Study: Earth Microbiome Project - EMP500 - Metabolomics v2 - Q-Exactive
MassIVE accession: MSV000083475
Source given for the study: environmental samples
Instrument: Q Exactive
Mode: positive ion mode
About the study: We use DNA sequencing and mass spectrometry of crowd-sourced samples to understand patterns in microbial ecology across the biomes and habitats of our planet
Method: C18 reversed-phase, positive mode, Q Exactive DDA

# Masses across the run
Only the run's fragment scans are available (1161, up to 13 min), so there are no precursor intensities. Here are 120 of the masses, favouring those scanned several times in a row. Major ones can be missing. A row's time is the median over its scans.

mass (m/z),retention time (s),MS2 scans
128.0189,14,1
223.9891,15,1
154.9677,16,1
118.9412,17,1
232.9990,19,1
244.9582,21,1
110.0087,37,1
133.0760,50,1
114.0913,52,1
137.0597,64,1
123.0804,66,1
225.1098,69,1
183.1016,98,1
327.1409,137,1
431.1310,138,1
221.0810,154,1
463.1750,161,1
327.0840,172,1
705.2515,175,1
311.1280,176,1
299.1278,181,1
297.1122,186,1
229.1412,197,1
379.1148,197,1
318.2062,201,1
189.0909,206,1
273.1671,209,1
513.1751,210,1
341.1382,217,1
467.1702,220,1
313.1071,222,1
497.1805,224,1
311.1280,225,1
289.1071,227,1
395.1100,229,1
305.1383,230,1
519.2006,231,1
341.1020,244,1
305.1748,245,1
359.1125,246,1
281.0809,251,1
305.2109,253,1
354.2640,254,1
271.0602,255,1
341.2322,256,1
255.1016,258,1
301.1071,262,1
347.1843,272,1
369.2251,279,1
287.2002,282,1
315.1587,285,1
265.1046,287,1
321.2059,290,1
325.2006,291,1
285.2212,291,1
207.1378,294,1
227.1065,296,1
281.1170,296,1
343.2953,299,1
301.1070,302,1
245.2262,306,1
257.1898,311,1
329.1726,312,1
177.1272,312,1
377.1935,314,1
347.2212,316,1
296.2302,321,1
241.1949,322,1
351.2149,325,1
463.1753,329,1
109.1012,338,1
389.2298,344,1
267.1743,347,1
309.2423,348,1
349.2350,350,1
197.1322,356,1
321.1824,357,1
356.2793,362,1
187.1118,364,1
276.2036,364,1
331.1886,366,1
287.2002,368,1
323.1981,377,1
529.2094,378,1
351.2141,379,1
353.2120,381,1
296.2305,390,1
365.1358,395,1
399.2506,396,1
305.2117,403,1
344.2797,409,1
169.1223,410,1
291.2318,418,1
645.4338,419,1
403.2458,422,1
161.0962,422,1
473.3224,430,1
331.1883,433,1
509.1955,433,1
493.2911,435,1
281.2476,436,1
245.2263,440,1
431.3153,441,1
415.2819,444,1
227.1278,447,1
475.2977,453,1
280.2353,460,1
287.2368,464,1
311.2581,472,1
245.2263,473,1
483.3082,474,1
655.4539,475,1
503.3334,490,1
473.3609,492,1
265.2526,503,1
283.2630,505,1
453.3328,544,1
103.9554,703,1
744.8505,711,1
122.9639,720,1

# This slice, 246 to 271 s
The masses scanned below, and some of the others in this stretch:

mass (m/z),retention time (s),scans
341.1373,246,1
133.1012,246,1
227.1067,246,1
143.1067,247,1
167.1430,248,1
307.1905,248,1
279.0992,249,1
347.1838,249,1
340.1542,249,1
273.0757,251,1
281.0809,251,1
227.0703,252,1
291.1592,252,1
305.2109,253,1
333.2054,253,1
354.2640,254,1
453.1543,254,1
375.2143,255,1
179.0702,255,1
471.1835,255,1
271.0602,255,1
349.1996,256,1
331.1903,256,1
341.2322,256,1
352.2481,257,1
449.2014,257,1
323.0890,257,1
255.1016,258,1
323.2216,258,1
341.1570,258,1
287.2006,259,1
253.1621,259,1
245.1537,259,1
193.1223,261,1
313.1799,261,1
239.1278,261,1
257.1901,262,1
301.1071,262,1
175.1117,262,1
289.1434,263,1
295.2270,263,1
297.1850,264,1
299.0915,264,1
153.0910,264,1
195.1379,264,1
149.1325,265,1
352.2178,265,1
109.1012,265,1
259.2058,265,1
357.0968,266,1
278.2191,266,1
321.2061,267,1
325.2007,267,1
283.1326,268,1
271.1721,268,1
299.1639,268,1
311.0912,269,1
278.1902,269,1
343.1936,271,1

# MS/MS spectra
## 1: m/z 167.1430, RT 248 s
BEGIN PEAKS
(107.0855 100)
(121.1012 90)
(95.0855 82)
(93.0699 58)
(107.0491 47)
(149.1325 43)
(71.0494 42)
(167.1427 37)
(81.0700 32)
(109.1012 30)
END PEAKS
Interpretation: The ion is C11H19O+.
Peak formulas, by exact mass: 71.0494 C4H7O+ (C7H12 lost) | 81.0700 C6H9+ (C5H10O lost) | 93.0699 C7H9+ (C4H10O lost) | 95.0855 C7H11+ (C4H8O lost) | 107.0855 C8H11+ (C3H8O lost) | 109.1012 C8H13+ (C3H6O lost) | 149.1325 C11H17+ (H2O lost) | 167.1427 C11H19O+ precursor

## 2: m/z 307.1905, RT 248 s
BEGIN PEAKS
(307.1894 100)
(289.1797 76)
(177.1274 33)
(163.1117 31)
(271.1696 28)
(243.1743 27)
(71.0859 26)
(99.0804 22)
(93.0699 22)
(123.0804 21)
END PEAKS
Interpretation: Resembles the [M+H-2H2O]+ spectrum of FA 18:2;O3 (m/z 293.2111); the precursor differs by +O -H2. Ion formula C18H27O4+. The scaffold is a hypothesis.
Peak formulas, by exact mass: 93.0699 C7H9+ | 123.0804 C8H11O+ (C10H16O3 lost) | 163.1117 C11H15O+ (C7H12O3 lost) | 243.1743 C17H23O+ (CH2O2 + H2O lost) | 271.1696 C18H23O2+ (2 H2O lost) | 289.1797 C18H25O3+ (H2O lost) | 307.1894 C18H27O4+ precursor

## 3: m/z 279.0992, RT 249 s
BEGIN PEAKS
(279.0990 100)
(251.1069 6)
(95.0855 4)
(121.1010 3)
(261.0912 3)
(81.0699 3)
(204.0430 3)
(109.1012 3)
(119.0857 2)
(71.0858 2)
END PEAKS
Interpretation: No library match. No confident formula. Low-mass fragments fit 119.0857 C9H11+, 109.1012 C8H13+, 95.0855 C7H11+, 81.0699 C6H9+, 71.0858 C5H11+.

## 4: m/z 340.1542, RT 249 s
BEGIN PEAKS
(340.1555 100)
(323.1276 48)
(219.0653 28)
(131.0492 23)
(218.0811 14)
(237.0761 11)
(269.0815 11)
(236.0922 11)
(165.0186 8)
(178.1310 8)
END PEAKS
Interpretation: The ion is C20H22NO4+.
Peak formulas, by exact mass: 131.0492 C9H7O+ | 165.0186 C8H5O4+ (C12H17N lost) | 218.0811 C12H12NO3+ (C8H10O lost) | 219.0653 C12H11O4+ (C8H11N lost) | 236.0922 C12H14NO4+ (C8H8 lost) | 269.0815 C16H13O4+ (C4H9N lost) | 323.1276 C20H19O4+ (NH3 lost) | 340.1555 C20H22NO4+ precursor

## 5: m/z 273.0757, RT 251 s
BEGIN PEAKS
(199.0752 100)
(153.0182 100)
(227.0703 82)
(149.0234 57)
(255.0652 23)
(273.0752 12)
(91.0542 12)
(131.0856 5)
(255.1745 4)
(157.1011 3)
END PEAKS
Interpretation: Formula C15H12O5, ion [M+H]+. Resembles Pinobanksin (O=C1c2c(O)cc(O)cc2OC(c2ccccc2)C1O) but not peak for peak; possibly an isomer. The isomer O=C1C(O)c2c(O)cc(O)cc2OC1c1ccccc1 fits about as well.
Peak formulas, by exact mass: 91.0542 C7H7+ (C8H6O5 lost) | 149.0234 C8H5O3+ (C7H8O2 lost) | 153.0182 C7H5O4+ (C8H8O lost) | 199.0752 C13H11O2+ (C2H2O3 lost) | 227.0703 C14H11O3+ (CH2O2 lost) | 255.0652 C15H11O4+ (H2O lost) | 273.0752 C15H13O5+ precursor

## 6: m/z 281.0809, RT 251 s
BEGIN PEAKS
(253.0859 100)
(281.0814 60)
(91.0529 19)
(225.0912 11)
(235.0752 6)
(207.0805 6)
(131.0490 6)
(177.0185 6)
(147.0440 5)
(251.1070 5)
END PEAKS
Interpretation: The ion is C17H13O4+.
Peak formulas, by exact mass: 131.0490 C9H7O+ (C8H6O3 lost) | 147.0440 C9H7O2+ (C8H6O2 lost) | 177.0185 C9H5O4+ (C8H8 lost) | 207.0805 C15H11O+ (C2H2O3 lost) | 225.0912 C15H13O2+ (C2O2 lost) | 235.0752 C16H11O2+ (CH2O2 lost) | 253.0859 C16H13O3+ (CO lost) | 281.0814 C17H13O4+ precursor

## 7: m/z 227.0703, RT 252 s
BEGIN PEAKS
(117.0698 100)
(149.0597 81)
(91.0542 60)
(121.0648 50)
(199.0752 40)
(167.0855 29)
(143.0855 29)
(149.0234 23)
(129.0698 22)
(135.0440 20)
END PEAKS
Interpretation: The ion is C14H11O3+.

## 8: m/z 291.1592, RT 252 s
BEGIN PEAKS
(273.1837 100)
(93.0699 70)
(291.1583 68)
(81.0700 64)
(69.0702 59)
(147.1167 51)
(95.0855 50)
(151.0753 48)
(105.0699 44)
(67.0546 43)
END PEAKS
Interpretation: Best ion formula, uncertain: C17H23O4+.
Peak formulas, by exact mass: 67.0546 C5H7+ | 69.0702 C5H9+ | 81.0700 C6H9+ | 93.0699 C7H9+ (C10H14O4 lost) | 95.0855 C7H11+ (C10H12O4 lost) | 105.0699 C8H9+ (C9H14O4 lost) | 147.1167 C11H15+ (C6H8O4 lost) | 151.0753 C9H11O2+ (C8H12O2 lost) | 291.1583 C17H23O4+ precursor

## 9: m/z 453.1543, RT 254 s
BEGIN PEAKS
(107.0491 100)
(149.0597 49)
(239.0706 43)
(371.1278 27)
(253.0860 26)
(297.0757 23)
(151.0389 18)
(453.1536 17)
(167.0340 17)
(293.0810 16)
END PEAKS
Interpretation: The ion is C25H25O8+.
Peak formulas, by exact mass: 107.0491 C7H7O+ | 149.0597 C9H9O2+ | 151.0389 C8H7O3+ | 167.0340 C8H7O4+ | 239.0706 C15H11O3+ | 253.0860 C16H13O3+ | 293.0810 C18H13O4+ (C7H12O4 lost) | 297.0757 C17H13O5+ (C8H12O3 lost) | 371.1278 C24H19O4+ | 453.1536 C25H25O8+ precursor

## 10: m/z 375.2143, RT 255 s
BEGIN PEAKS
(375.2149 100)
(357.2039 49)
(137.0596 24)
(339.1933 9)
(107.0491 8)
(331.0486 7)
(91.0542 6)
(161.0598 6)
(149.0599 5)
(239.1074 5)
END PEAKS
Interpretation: Ion C20H32NaO5+, likely [M+Na]+ of C20H32O5; structure open.
Chance of each structure for C20H32O5 [M+Na]+: Prostaglandin E2, CCCCCC(O)C=CC1C(O)CC(=O)C1CC=CCCCC(=O)O (0.37) | PGI2, CCCCCC(O)C=CC1C(O)CC2OC(=CCCCC(=O)O)CC21 (0.19) | Prostaglandin H2, CCCCCC(O)C=CC1C2CC(OO2)C1CC=CCCCC(=O)O (0.07) | other (0.37)
Peak formulas, by exact mass: 91.0542 C7H7+ | 107.0491 C7H7O+ | 137.0596 C8H9O2+ | 149.0599 C9H9O2+ | 161.0598 C10H9O2+ | 357.2039 C20H30NaO4+ (H2O lost) | 375.2149 C20H32NaO5+ precursor

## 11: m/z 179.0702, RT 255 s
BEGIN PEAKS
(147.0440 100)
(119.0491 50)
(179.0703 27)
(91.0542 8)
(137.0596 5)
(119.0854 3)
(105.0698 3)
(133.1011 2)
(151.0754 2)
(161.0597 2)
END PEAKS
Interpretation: [M+H]+ of C10H10O3; a weak lead is Methyl 4-hydroxycinnamate, COC(=O)C=Cc1ccc(O)cc1 or something close to it.
Chance of each structure for C10H10O3 [M+H]+: Methyl 4-hydroxycinnamate, COC(=O)C=Cc1ccc(O)cc1 (0.38) | Coniferyl aldehyde, COc1cc(C=CC=O)ccc1O (0.07) | other (0.55)
Peak formulas, by exact mass: 91.0542 C7H7+ (C3H4O3 lost) | 119.0491 C8H7O+ (C2H4O2 lost) | 137.0596 C8H9O2+ (C2H2O lost) | 147.0440 C9H7O2+ (CH4O lost) | 179.0703 C10H11O3+ precursor

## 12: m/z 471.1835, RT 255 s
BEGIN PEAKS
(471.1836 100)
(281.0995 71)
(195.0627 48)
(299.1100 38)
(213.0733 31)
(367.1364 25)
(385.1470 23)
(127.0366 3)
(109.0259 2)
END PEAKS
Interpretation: [M+Na]+ of C20H32O11, probably CC(O)CC(=O)OC(C)CC(=O)OC(C)CC(=O)OC(C)CC(=O)OC(C)CC(=O)O.
Chance of each structure for C20H32O11 [M+Na]+: CC(O)CC(=O)OC(C)CC(=O)OC(C)CC(=O)OC(C)CC(=O)OC(C)CC(=O)O (0.78) | other (0.22)
Peak formulas, by exact mass: 195.0627 C8H12NaO4+ | 213.0733 C8H14NaO5+ | 281.0995 C12H18NaO6+ (C8H14O5 lost) | 299.1100 C12H20NaO7+ (C8H12O4 lost) | 367.1364 C16H24NaO8+ (C4H8O3 lost) | 385.1470 C16H26NaO9+ (C4H6O2 lost) | 471.1836 C20H32NaO11+ precursor

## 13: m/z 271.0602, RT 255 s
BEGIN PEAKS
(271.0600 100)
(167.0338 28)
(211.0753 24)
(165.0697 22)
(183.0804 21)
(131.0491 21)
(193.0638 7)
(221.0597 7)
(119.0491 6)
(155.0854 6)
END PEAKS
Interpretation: The ion is C15H11O5+.
Peak formulas, by exact mass: 119.0491 C8H7O+ (C7H4O4 lost) | 131.0491 C9H7O+ (C6H4O4 lost) | 155.0854 C12H11+ (C3O5 lost) | 165.0697 C13H9+ (C2H2O5 lost) | 167.0338 C8H7O4+ (C7H4O lost) | 183.0804 C13H11O+ (C2O4 lost) | 193.0638 C14H9O+ (CH2O4 lost) | 271.0600 C15H11O5+ precursor

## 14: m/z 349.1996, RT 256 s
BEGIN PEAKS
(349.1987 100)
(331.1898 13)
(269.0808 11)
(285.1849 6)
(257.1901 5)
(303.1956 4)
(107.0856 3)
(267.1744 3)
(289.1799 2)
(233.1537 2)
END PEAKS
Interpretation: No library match. No confident formula. Losses from the precursor: H2O to 331.1898. Low-mass fragments fit 107.0856 C8H11+.

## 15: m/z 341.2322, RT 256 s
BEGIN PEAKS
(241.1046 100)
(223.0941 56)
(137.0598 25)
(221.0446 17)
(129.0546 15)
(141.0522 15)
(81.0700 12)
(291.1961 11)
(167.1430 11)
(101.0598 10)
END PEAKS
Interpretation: Best ion formula, uncertain: C19H33O5+.

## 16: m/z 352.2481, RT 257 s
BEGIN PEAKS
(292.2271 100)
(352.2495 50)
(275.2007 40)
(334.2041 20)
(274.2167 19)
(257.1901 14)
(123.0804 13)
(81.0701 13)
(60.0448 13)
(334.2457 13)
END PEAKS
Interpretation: The ion is C20H34NO4+.
Peak formulas, by exact mass: 60.0448 C2H6NO+ | 81.0701 C6H9+ | 123.0804 C8H11O+ | 257.1901 C18H25O+ | 274.2167 C18H28NO+ (C2H6O3 lost) | 275.2007 C18H27O2+ (C2H7NO2 lost) | 292.2271 C18H30NO2+ (C2H4O2 lost) | 352.2495 C20H34NO4+ precursor

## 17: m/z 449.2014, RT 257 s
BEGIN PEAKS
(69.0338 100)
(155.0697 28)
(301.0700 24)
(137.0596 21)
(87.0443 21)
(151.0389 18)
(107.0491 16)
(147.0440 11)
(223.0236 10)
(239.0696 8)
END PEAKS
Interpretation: Elutes with scan 12, and the two masses fit one molecule, C20H32O11, as [M+Na]+ there and [M+H]+ here. That would make the ion C20H33O11+.
Chance of each structure for C20H32O11 [M+H]+: CC(O)CC(=O)OC(C)CC(=O)OC(C)CC(=O)OC(C)CC(=O)OC(C)CC(=O)O (0.39) | C=C(C)C(=O)OCCC1OCC2OC(OC3OC(CO)C(C)C(O)C3O)CC(O)C2O1 (0.04) | other (0.57)
Peak formulas, by exact mass: 69.0338 C4H5O+ | 87.0443 C4H7O2+ | 107.0491 C7H7O+ | 137.0596 C8H9O2+ | 147.0440 C9H7O2+ | 151.0389 C8H7O3+ | 155.0697 C8H11O3+ | 223.0236 C10H7O6+ | 239.0696 C15H11O3+

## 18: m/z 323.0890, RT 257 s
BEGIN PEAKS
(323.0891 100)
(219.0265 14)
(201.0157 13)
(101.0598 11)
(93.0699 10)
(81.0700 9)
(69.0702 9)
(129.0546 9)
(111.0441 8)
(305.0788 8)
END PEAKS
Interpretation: Best ion formula, uncertain: C17H16NaO5+.
Peak formulas, by exact mass: 69.0702 C5H9+ | 81.0700 C6H9+ | 93.0699 C7H9+ | 101.0598 C5H9O2+ | 111.0441 C6H7O2+ | 129.0546 C6H9O3+ (C11H7NaO2 lost) | 201.0157 C9H6NaO4+ (C8H10O lost) | 219.0265 C9H8NaO5+ (C8H8 lost) | 305.0788 C17H14NaO4+ (H2O lost) | 323.0891 C17H16NaO5+ precursor

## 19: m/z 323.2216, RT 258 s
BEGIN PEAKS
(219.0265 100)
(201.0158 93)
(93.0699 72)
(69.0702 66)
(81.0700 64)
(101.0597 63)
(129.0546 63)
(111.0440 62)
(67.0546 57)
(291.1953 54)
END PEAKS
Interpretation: Best ion formula, uncertain: C19H31O4+.
Peak formulas, by exact mass: 67.0546 C5H7+ | 69.0702 C5H9+ | 81.0700 C6H9+ | 93.0699 C7H9+ | 101.0597 C5H9O2+ | 111.0440 C6H7O2+ | 129.0546 C6H9O3+ (C13H22O lost) | 291.1953 C18H27O3+ (CH4O lost)

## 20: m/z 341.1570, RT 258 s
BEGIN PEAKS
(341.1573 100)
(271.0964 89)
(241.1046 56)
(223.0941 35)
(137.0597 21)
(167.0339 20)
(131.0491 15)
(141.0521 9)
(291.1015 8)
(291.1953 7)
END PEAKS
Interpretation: Best ion formula, uncertain: C15H26NaO7+.
Peak formulas, by exact mass: 131.0491 C9H7O+ | 137.0597 C8H9O2+ | 141.0521 C5H10NaO3+ | 167.0339 C8H7O4+ | 223.0941 C10H16NaO4+ (C5H10O3 lost) | 241.1046 C10H18NaO5+ (C5H8O2 lost) | 341.1573 C15H26NaO7+ precursor

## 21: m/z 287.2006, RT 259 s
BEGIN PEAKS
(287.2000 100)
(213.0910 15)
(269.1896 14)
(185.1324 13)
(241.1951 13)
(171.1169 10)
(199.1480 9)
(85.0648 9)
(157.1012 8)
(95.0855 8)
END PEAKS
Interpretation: The ion is C19H27O2+.
Peak formulas, by exact mass: 85.0648 C5H9O+ | 95.0855 C7H11+ (C12H16O2 lost) | 157.1012 C12H13+ (C7H14O2 lost) | 171.1169 C13H15+ (C6H12O2 lost) | 185.1324 C14H17+ (C5H10O2 lost) | 199.1480 C15H19+ (C4H8O2 lost) | 241.1951 C18H25+ (CH2O2 lost) | 269.1896 C19H25O+ (H2O lost) | 287.2000 C19H27O2+ precursor

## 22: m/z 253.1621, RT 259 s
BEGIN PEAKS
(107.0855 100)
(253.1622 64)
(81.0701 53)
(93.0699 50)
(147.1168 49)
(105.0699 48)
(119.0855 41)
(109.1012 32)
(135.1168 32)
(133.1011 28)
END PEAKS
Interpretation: Ion C15H25OS+, likely [M+H]+ of C15H24OS; structure open.
Chance of each structure for C15H24OS [M+H]+: CC(C)=CCCC(C)=CCC1C(C)=CCS1=O (0.26) | other (0.74)
Peak formulas, by exact mass: 81.0701 C6H9+ (C9H16OS lost) | 93.0699 C7H9+ (C8H16OS lost) | 105.0699 C8H9+ (C7H16OS lost) | 107.0855 C8H11+ (C7H14OS lost) | 109.1012 C8H13+ (C7H12OS lost) | 119.0855 C9H11+ (C6H14OS lost) | 133.1011 C10H13+ (C5H12OS lost) | 135.1168 C10H15+ (C5H10OS lost) | 147.1168 C11H15+ (C4H10OS lost) | 253.1622 C15H25OS+ precursor

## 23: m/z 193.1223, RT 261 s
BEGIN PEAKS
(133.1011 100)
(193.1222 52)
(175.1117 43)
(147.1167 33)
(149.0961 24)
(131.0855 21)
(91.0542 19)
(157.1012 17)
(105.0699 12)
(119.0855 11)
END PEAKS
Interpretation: [M+H-H2O]+ of C12H18O3; probably Jasmonic acid, CCC=CCC1C(=O)CCC1CC(=O)O or a near isomer.
Chance of each structure for C12H18O3 [M+H-H2O]+: Jasmonic acid, CCC=CCC1C(=O)CCC1CC(=O)O (0.37) | other (0.63)
Peak formulas, by exact mass: 91.0542 C7H7+ (C5H10O2 lost) | 105.0699 C8H9+ (C4H8O2 lost) | 119.0855 C9H11+ (C3H6O2 lost) | 131.0855 C10H11+ (C2H6O2 lost) | 133.1011 C10H13+ (C2H4O2 lost) | 147.1167 C11H15+ (CH2O2 lost) | 149.0961 C10H13O+ (C2H4O lost) | 157.1012 C12H13+ (2 H2O lost) | 175.1117 C12H15O+ (H2O lost) | 193.1222 C12H17O2+ precursor

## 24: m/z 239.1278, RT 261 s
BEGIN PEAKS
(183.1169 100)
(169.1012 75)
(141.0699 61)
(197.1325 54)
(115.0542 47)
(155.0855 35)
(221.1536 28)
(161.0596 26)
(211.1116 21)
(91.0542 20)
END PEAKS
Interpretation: Best ion formula, uncertain: C13H19O4+.
Chance of each structure for C13H18O4 [M+H]+: CC12CCC3C(C1)C(C(=O)O2)C(=O)OC3(C)C (0.12) | other (0.88)
Peak formulas, by exact mass: 91.0542 C7H7+ (C6H12O4 lost) | 115.0542 C9H7+ | 141.0699 C11H9+ | 155.0855 C12H11+ | 161.0596 C10H9O2+

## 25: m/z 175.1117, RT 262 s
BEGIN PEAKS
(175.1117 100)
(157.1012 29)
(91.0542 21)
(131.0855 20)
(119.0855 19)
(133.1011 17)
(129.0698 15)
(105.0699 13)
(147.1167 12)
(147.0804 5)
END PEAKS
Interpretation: Comes out with scan 23, and the two masses fit one molecule, C12H18O3, as [M+H-H2O]+ there and [M+H-2H2O]+ here. That would make the ion C12H15O+.
Peak formulas, by exact mass: 91.0542 C7H7+ (C5H8O lost) | 105.0699 C8H9+ (C4H6O lost) | 119.0855 C9H11+ (C3H4O lost) | 129.0698 C10H9+ (C2H6O lost) | 131.0855 C10H11+ (C2H4O lost) | 133.1011 C10H13+ (C2H2O lost) | 147.0804 C10H11O+ (C2H4 lost) | 147.1167 C11H15+ (CO lost) | 157.1012 C12H13+ (H2O lost) | 175.1117 C12H15O+ precursor

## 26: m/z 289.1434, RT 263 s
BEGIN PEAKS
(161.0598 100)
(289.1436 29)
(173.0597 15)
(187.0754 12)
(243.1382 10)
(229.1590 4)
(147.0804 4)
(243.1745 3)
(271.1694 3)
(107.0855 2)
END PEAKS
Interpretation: The ion is C17H21O4+. Class: Prenol lipids.
Peak formulas, by exact mass: 161.0598 C10H9O2+ (C7H12O2 lost) | 173.0597 C11H9O2+ (C6H12O2 lost) | 187.0754 C12H11O2+ (C5H10O2 lost) | 243.1382 C16H19O2+ (CH2O2 lost) | 289.1436 C17H21O4+ precursor

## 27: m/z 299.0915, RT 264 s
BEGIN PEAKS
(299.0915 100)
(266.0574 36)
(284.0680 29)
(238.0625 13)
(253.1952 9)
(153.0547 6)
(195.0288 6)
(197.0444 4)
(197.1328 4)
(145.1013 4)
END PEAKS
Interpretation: The ion is C17H15O5+.
Peak formulas, by exact mass: 153.0547 C8H9O3+ (C9H6O2 lost) | 195.0288 C9H7O5+ (C8H8 lost) | 197.0444 C9H9O5+ (C8H6 lost) | 238.0625 C15H10O3+• | 266.0574 C16H10O4+• | 284.0680 C16H12O5+• | 299.0915 C17H15O5+ precursor

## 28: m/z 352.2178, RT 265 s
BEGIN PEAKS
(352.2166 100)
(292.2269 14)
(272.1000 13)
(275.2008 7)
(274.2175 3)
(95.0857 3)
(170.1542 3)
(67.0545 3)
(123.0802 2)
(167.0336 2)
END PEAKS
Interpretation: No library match. No confident formula. Low-mass fragments fit 123.0802 C8H11O+, 95.0857 C7H11+, 67.0545 C5H7+.

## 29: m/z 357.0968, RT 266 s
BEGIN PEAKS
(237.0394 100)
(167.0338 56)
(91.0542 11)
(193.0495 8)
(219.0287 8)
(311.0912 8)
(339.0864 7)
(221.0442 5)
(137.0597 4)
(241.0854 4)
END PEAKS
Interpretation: The ion is C19H17O7+.
Peak formulas, by exact mass: 91.0542 C7H7+ | 137.0597 C8H9O2+ | 167.0338 C8H7O4+ (C11H10O3 lost) | 193.0495 C10H9O4+ (C9H8O3 lost) | 219.0287 C11H7O5+ (C8H10O2 lost) | 221.0442 C11H9O5+ (C8H8O2 lost) | 237.0394 C11H9O6+ (C8H8O lost) | 311.0912 C18H15O5+ (CH2O2 lost) | 339.0864 C19H15O6+ (H2O lost)

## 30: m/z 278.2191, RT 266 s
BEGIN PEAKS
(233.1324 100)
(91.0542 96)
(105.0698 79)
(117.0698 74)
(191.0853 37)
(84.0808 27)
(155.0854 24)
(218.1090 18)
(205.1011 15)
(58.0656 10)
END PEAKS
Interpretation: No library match. No confident formula. Low-mass fragments fit 84.0808 C5H10N+, 58.0656 C3H8N+. Commonly read as 84.0808 (lysine or pipecolate immonium), though other structures fit.

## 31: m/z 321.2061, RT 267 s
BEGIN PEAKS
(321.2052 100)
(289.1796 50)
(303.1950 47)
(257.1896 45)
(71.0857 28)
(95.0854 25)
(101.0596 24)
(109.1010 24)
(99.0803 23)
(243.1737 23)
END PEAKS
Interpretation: Tentatively the lipid FA 18:5;O2 methyl ester (C19H28O4, [M+H]+).
Peak formulas, by exact mass: 71.0857 C5H11+ | 95.0854 C7H11+ | 99.0803 C6H11O+ | 101.0596 C5H9O2+ | 109.1010 C8H13+ | 243.1737 C17H23O+ (C2H6O3 lost) | 257.1896 C18H25O+ (CH2O2 + H2O lost) | 289.1796 C18H25O3+ (CH4O lost) | 303.1950 C19H27O3+ (H2O lost) | 321.2052 C19H29O4+ precursor

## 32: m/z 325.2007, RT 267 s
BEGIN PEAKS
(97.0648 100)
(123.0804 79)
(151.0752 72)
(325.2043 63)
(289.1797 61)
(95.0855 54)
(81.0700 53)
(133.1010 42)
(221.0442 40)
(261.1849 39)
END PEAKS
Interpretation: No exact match. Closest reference: FA 18:2;O3 ([M+H-2H2O]+ 293.2111), shifted by +31.9898 (+O2). Ion formula C18H29O5+. Treat the relationship as a lead only.
Peak formulas, by exact mass: 81.0700 C6H9+ | 95.0855 C7H11+ | 97.0648 C6H9O+ | 123.0804 C8H11O+ | 133.1010 C10H13+ (C8H16O5 lost) | 151.0752 C9H11O2+ (C9H18O3 lost) | 261.1849 C17H25O2+ (CH2O2 + H2O lost) | 289.1797 C18H25O3+ (2 H2O lost) | 325.2043 C18H29O5+ precursor

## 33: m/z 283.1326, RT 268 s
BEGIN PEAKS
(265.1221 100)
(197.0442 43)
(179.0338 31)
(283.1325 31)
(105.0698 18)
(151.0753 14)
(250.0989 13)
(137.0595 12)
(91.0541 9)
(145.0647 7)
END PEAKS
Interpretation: The ion is C18H19O3+.
Peak formulas, by exact mass: 91.0541 C7H7+ (C11H12O3 lost) | 105.0698 C8H9+ (C10H10O3 lost) | 137.0595 C8H9O2+ (C10H10O lost) | 145.0647 C10H9O+ (C8H10O2 lost) | 151.0753 C9H11O2+ (C9H8O lost) | 250.0989 C17H14O2+• | 265.1221 C18H17O2+ (H2O lost) | 283.1325 C18H19O3+ precursor

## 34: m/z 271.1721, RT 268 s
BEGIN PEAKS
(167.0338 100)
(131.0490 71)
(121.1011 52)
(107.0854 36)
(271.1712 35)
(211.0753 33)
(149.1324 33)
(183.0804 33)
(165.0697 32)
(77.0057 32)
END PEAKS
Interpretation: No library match. No confident formula. Low-mass fragments fit 149.1324 C11H17+, 107.0854 C8H11+.

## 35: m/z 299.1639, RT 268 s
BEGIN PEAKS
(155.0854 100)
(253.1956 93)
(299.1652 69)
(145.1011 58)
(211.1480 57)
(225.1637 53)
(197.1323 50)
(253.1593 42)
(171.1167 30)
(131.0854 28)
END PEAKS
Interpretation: The ion is C19H23O3+.
Chance of each structure for C19H22O3 [M+H]+: CC(=O)c1ccc2c(c1)C1C(=O)OCC3(C)CCCC2(C)C13 (0.07) | CC(C)c1ccc2c(c1)C(=O)CC1C3(C)CCCC21OC3=O (0.04) | other (0.89)
Peak formulas, by exact mass: 131.0854 C10H11+ (C9H12O3 lost) | 145.1011 C11H13+ (C8H10O3 lost) | 155.0854 C12H11+ (C7H12O3 lost) | 171.1167 C13H15+ (C6H8O3 lost) | 197.1323 C15H17+ (C4H6O3 lost) | 211.1480 C16H19+ (C3H4O3 lost) | 225.1637 C17H21+ (C2H2O3 lost) | 253.1593 C18H21O+ (CH2O2 lost) | 299.1652 C19H23O3+ precursor

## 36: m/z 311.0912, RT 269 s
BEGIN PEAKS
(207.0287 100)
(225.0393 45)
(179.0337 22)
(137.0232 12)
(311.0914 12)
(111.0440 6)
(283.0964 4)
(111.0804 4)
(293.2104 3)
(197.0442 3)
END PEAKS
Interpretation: Ion C18H15O5+, likely [M+H]+ of C18H14O5; structure open.
Peak formulas, by exact mass: 111.0440 C6H7O2+ | 137.0232 C7H5O3+ (C11H10O2 lost) | 179.0337 C9H7O4+ (C9H8O lost) | 207.0287 C10H7O5+ (C8H8 lost) | 283.0964 C17H15O4+ (CO lost) | 311.0914 C18H15O5+ precursor

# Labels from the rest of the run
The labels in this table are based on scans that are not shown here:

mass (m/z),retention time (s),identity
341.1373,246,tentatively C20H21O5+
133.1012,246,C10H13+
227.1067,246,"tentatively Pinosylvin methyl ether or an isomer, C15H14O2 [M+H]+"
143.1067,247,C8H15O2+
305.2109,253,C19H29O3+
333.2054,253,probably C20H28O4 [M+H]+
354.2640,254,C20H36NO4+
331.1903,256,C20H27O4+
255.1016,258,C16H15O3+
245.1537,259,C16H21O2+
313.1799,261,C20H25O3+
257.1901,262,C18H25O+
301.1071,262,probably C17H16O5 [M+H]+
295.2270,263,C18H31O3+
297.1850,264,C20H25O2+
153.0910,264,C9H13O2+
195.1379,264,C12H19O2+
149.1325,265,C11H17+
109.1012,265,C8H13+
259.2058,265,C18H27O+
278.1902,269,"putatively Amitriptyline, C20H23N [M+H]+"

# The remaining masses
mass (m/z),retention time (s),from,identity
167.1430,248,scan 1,C11H19O+
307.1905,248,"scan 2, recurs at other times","C18H27O4+ (perhaps background, or a peak's tail)"
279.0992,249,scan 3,no label
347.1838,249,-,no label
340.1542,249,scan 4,C20H22NO4+
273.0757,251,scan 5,"tentatively Pinobanksin or an isomer, C15H12O5 [M+H]+"
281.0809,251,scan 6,C17H13O4+
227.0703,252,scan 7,probably C14H11O3+
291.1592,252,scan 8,tentatively C17H23O4+
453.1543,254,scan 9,C25H25O8+
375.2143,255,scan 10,probably C20H32O5 [M+Na]+
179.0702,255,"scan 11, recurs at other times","tentatively Methyl 4-hydroxycinnamate or an isomer, C10H10O3 [M+H]+ (perhaps background, or a peak's tail)"
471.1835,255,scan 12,"likely CC(O)CC(=O)OC(C)CC(=O)OC(C)CC(=O)OC(C)CC(=O)OC(C)CC(=O)O, C20H32O11 [M+Na]+"
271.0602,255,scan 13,C15H11O5+
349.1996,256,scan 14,no label
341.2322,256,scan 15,tentatively C19H33O5+
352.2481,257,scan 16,C20H34NO4+
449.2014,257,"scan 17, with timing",probably [M+H]+ of the molecule that gives 471.1835 (C20H32O11)
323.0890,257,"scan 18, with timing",probably [M+Na]+ of the molecule that gives 301.1071 (C17H16O5)
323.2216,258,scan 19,tentatively C19H31O4+
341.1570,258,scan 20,tentatively C15H26NaO7+
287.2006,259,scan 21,C19H27O2+
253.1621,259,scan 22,probably C15H24OS [M+H]+
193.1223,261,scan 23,"likely Jasmonic acid or an isomer, C12H18O3 [M+H-H2O]+"
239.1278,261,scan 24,tentatively C13H19O4+
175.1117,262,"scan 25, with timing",probably [M+H-2H2O]+ of the molecule that gives 193.1223 (likely Jasmonic acid or an isomer)
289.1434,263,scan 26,C17H21O4+
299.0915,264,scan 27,C17H15O5+
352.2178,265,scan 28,no label
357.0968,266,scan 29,C19H17O7+
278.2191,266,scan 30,no label
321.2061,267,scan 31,"tentatively FA 18:5;O2 methyl ester, C19H28O4 [M+H]+"
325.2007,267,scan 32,C18H29O5+
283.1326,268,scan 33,C18H19O3+
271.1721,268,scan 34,no label
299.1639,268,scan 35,C19H23O3+
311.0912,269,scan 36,probably C18H14O5 [M+H]+
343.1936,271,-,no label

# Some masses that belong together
- At 255 s, 2 masses probably come from one molecule, likely CC(O)CC(=O)OC(C)CC(=O)OC(C)CC(=O)OC(C)CC(=O)OC(C)CC(=O)O (C20H32O11): 471.1835 [M+Na]+ and 449.2014 [M+H]+.
- At 261 s, 2 masses probably come from one molecule, likely Jasmonic acid or an isomer (C12H18O3): 193.1223 [M+H-H2O]+ and 175.1117 [M+H-2H2O]+.
- At 262 s, 2 masses probably come from one molecule, C17H16O5: 301.1071 [M+H]+ and 323.0890 [M+Na]+.